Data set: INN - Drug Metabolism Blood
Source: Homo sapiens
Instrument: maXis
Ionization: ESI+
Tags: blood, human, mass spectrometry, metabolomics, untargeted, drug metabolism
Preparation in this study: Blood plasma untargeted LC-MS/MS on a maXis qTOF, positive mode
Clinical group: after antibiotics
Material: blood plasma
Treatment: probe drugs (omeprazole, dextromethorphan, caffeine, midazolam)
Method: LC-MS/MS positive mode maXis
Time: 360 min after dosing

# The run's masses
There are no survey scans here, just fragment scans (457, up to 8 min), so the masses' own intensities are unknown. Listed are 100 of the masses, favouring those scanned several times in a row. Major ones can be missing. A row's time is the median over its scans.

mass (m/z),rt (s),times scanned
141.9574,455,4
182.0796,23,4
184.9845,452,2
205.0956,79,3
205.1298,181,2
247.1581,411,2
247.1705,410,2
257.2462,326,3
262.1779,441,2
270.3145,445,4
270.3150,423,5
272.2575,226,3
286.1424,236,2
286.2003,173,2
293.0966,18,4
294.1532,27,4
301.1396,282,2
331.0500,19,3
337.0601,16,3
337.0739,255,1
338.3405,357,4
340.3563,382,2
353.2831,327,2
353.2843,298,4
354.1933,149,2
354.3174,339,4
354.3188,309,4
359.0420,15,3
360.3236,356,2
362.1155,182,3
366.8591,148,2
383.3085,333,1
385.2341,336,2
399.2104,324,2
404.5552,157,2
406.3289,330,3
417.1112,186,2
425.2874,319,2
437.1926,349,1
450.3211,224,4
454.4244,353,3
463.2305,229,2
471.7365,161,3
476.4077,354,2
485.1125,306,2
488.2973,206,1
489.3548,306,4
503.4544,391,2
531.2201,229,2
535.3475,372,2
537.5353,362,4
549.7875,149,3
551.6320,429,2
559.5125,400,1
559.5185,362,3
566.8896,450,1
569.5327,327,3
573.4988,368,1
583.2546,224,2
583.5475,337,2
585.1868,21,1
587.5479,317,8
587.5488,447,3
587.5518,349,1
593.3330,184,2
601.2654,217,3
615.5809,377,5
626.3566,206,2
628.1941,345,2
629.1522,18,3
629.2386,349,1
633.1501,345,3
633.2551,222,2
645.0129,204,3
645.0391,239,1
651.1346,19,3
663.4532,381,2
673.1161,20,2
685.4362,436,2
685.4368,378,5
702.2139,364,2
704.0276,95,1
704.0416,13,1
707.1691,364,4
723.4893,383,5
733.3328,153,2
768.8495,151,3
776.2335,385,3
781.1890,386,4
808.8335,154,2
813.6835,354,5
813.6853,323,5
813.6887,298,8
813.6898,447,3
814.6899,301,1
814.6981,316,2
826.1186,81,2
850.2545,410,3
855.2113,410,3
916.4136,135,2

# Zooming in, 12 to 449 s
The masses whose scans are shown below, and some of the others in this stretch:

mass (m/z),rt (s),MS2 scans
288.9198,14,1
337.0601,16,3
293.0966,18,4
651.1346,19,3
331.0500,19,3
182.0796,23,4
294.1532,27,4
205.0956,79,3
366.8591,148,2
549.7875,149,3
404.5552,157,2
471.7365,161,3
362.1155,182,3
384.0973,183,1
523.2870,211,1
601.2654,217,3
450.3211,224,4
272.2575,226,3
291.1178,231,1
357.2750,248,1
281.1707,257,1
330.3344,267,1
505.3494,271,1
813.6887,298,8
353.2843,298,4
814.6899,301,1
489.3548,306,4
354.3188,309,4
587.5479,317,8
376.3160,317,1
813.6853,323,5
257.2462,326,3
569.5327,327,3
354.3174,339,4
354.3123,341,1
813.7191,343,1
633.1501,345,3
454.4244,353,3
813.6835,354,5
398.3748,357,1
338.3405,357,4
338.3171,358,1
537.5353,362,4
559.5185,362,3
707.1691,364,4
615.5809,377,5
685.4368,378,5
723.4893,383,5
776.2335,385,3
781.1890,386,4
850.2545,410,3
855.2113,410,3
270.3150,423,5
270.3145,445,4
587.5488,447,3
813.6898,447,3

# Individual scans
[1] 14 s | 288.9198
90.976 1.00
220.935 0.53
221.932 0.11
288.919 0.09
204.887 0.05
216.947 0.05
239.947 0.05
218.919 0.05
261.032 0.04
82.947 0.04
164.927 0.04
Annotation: Reads as inorganic or metal-containing ion. A better scan would help confirm this.

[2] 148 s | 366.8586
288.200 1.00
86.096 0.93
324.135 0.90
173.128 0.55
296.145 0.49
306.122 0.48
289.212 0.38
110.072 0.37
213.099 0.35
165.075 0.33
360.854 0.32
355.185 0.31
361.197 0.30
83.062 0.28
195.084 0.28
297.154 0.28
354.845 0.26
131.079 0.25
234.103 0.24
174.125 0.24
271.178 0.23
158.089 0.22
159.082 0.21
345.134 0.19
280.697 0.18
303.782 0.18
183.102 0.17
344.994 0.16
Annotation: Fragments with one fitting formula: 86.096 C5H12N+, 83.062 C4H7N2+. Often a marker: 86.096 (leucine or isoleucine immonium); isomers are possible.

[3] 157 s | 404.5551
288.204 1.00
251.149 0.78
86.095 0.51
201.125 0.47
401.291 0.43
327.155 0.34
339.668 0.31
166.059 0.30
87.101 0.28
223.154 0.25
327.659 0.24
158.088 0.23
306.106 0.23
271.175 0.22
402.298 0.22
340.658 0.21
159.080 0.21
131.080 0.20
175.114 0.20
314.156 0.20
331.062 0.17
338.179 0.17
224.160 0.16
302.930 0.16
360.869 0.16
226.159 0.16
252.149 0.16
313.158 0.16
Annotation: Fragments with one fitting formula: 131.080 C5H11N2O2+, 86.095 C5H12N+. Often a marker: 86.095 (leucine or isoleucine immonium); isomers are possible.

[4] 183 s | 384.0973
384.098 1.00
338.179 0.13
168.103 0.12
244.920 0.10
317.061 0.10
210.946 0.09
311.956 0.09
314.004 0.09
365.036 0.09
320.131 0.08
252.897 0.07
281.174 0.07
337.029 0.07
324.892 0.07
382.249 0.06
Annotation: Tentative composition C17H19N3NaO4S+. This ion alone may not settle the call.

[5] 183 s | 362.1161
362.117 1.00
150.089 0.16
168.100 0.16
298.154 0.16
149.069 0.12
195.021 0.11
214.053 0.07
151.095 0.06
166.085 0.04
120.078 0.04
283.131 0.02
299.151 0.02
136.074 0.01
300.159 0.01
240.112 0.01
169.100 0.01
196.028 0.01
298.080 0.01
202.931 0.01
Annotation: Formula C17H19N3O4S, ion [M+H]+. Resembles Omeprazole sulfone (COc1ccc2[nH]c(S(=O)(=O)Cc3ncc(C)c(OC)c3C)nc2c1) but not peak for peak; possibly an isomer.
Peak formulas, by exact mass:
- 362.117 = C17H20N3O4S+ (precursor)
- 298.154 = C17H20N3O2+ (loss of O2S)
- 214.053 = C9H12NO3S+ (loss of C8H8N2O)
- 169.100 = C13H13+ (loss of C4H7N3O4S)
- 168.100 = C9H14NO2+ (loss of C8H6N2O2S)
- 166.085 = C9H12NO2+ (loss of C8H8N2O2S)
- 149.069 = C8H9N2O+
- 136.074 = C8H10NO+

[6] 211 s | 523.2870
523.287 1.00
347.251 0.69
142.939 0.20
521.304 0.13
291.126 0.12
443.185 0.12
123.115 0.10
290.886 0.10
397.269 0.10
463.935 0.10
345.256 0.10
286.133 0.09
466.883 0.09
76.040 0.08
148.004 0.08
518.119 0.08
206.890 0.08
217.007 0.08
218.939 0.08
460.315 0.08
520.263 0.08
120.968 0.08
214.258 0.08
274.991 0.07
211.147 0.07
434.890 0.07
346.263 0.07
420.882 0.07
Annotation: Tentative composition C26H44NaO9+. A better scan would help confirm this. Much of the strong signal is not assigned to this ion.

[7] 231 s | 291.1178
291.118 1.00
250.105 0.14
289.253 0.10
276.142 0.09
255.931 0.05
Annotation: Composition C14H20NaO5+; not identified further. This ion alone may not settle the call.

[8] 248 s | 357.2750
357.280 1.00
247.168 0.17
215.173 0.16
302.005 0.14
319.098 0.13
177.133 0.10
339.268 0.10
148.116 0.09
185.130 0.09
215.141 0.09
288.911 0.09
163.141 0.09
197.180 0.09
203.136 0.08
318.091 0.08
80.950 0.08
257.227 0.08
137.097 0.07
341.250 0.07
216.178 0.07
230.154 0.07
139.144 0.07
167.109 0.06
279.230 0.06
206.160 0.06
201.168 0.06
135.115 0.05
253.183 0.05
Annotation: Composition C24H37O2+; not identified further. A better scan would help confirm this.

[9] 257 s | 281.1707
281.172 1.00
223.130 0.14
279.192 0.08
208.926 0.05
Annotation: Tentative composition C14H26NaO4+.
Peak formulas, by exact mass:
- 281.172 = C14H26NaO4+ (precursor)
- 223.130 = C11H20NaO3+ (loss of C3H6O)
Possible structures for C14H26O4 [M+Na]+ (probability):
- Valproate pivoxil, CCCC(CCC)C(=O)OCOC(=O)C(C)(C)C, p=26%
- not listed, p=74%

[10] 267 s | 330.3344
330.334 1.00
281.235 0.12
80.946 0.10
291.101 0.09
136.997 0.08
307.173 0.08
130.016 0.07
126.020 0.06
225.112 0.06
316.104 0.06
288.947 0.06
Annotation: Tentative composition C20H44NO2+. A better scan would help confirm this.

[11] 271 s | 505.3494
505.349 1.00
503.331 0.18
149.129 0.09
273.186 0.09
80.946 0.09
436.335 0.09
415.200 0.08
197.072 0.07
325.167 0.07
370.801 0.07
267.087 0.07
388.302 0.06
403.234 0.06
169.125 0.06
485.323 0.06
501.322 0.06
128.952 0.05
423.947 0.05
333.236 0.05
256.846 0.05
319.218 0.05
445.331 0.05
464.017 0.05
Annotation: Tentative composition C28H50NaO6+. A better scan would help confirm this.

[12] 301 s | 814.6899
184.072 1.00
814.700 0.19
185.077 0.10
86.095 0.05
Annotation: Likely the lipid SM 42:2;O2 (C47H93N2O6P, [M+H]+). What was isolated is the M+1 isotope of that ion.

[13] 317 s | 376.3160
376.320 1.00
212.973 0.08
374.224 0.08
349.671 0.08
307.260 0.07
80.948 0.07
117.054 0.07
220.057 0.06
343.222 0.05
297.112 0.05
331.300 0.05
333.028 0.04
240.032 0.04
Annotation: Composition C22H43NNaO2+; not identified further. This ion alone may not settle the call.

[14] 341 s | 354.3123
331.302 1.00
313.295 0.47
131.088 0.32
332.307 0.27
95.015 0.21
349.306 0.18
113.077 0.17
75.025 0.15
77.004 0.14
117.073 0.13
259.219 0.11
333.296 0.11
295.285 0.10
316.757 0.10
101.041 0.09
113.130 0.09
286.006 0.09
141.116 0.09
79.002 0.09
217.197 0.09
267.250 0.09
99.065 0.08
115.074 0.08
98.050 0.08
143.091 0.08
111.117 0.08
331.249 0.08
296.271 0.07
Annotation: Fragments with one fitting formula: 111.117 C8H15+, 99.065 C3H7N4+.

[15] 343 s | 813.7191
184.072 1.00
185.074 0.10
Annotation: A weak lead: SM 43:0;O2, C48H99N2O6P, [M+H-H2O]+.
Peak formulas, by exact mass:
- 184.072 = C5H15NO4P+

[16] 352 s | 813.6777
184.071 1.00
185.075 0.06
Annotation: Likely the lipid SM 42:2;O2 (C47H93N2O6P, [M+H]+). A better scan would help confirm this.
Peak formulas, by exact mass:
- 184.071 = C5H15NO4P+

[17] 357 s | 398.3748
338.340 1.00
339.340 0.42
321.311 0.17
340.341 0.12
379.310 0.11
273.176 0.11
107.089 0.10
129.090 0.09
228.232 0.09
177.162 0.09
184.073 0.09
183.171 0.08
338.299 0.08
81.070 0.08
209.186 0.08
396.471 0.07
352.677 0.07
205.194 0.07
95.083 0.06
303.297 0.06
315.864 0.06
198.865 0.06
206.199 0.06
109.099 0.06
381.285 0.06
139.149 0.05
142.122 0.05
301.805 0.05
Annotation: Ranked ion formulas (unconfirmed): C23H48N3O2+, score 0.29. Fragments with one fitting formula: 139.149 C10H19+.

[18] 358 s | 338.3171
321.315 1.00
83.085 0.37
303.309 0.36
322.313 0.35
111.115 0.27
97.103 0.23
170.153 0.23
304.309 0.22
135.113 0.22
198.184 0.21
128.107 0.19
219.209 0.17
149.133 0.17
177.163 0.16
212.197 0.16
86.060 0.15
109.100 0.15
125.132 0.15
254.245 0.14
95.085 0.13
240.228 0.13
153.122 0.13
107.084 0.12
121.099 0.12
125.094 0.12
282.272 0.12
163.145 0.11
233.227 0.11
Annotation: Fragments with one fitting formula: 149.133 C11H17+, 125.132 C9H17+, 111.115 C8H15+, 97.103 C7H13+, 86.060 C4H8NO+, 83.085 C6H11+.

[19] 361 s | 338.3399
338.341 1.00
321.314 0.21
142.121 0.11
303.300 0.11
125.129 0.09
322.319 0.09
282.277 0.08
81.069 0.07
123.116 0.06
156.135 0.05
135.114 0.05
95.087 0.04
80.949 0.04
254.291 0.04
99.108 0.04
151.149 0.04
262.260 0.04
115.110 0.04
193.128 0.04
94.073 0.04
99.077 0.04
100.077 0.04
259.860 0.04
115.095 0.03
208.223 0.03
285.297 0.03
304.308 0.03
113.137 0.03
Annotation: Composition C22H44NO+; not identified further. A better scan would help confirm this.

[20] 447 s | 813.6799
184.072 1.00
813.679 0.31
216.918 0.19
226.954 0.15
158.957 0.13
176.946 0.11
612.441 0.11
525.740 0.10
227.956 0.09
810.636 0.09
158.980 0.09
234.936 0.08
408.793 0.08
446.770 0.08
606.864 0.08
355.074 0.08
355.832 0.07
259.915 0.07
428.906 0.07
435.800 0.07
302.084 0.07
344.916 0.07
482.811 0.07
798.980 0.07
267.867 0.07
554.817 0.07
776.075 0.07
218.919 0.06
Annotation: Tentative composition C47H94N2O6P+.
Peak formulas, by exact mass:
- 813.679 = C47H94N2O6P+ (precursor)
- 184.072 = C5H15NO4P+
- 158.957 = C3N2O4P+

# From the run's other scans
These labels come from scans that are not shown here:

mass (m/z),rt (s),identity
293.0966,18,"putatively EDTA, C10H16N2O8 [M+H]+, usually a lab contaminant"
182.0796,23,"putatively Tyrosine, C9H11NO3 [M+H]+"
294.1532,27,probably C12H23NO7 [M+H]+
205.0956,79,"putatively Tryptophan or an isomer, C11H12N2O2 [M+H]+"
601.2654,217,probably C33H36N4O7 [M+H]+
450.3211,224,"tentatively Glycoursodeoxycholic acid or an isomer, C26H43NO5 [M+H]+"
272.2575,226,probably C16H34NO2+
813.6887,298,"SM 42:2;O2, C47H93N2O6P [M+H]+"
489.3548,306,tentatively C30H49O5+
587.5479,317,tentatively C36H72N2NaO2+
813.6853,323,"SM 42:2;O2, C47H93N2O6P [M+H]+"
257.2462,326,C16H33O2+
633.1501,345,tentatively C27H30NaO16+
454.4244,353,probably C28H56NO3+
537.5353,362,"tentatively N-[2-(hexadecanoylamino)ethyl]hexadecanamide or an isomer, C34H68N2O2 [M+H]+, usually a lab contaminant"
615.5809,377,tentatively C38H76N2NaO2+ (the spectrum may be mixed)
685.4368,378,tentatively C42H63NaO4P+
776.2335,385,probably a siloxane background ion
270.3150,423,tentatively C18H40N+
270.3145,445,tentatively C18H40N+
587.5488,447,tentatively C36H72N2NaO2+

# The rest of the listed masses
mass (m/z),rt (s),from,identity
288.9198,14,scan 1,probably an inorganic or metal-containing ion
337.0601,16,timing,"probably [M+2Na-H]+ of the molecule that gives 293.0966 (putatively EDTA), usually a lab contaminant"
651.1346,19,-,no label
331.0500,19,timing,"probably [M+K]+ of the molecule that gives 293.0966 (putatively EDTA), usually a lab contaminant"
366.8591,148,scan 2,no label
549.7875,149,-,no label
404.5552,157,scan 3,no label
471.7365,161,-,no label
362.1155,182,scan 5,"tentatively Omeprazole sulfone or an isomer, C17H19N3O4S [M+H]+"
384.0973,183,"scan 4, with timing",probably [M+Na]+ of the molecule that gives 362.1155 (tentatively Omeprazole sulfone or an isomer)
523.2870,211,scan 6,tentatively C26H44NaO9+ (the spectrum may be mixed)
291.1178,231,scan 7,probably C14H20NaO5+
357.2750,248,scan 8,probably C24H37O2+
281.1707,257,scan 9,tentatively C14H26NaO4+
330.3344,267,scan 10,tentatively C20H44NO2+
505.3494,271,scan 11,tentatively C28H50NaO6+
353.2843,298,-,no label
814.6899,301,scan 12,perhaps an isotope peak of C47H94N2O6P+
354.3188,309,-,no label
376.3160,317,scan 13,probably C22H43NNaO2+
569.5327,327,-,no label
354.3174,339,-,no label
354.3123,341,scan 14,no label
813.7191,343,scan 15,"tentatively SM 43:0;O2, C48H99N2O6P [M+H-H2O]+"
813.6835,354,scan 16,"likely SM 42:2;O2, C47H93N2O6P [M+H]+"
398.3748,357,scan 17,no label
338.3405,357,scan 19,probably C22H44NO+
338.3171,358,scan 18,no label
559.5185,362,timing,"probably [M+Na]+ of the molecule that gives 537.5353 (tentatively N-[2-(hexadecanoylamino)ethyl]hexadecanamide or an isomer), usually a lab contaminant"
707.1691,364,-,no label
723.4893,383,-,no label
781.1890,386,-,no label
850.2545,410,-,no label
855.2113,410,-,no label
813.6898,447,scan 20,tentatively C47H94N2O6P+

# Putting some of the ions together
- At 18 s, 3 masses probably come from one molecule, putatively EDTA (C10H16N2O8), usually a lab contaminant: 293.0966 [M+H]+, 331.0500 [M+K]+ and 337.0601 [M+2Na-H]+.
- At 182 s, 2 masses probably come from one molecule, tentatively Omeprazole sulfone or an isomer (C17H19N3O4S): 362.1155 [M+H]+ and 384.0973 [M+Na]+.
- At 362 s, 2 masses probably come from one molecule, tentatively N-[2-(hexadecanoylamino)ethyl]hexadecanamide or an isomer (C34H68N2O2), usually a lab contaminant: 537.5353 [M+H]+ and 559.5185 [M+Na]+.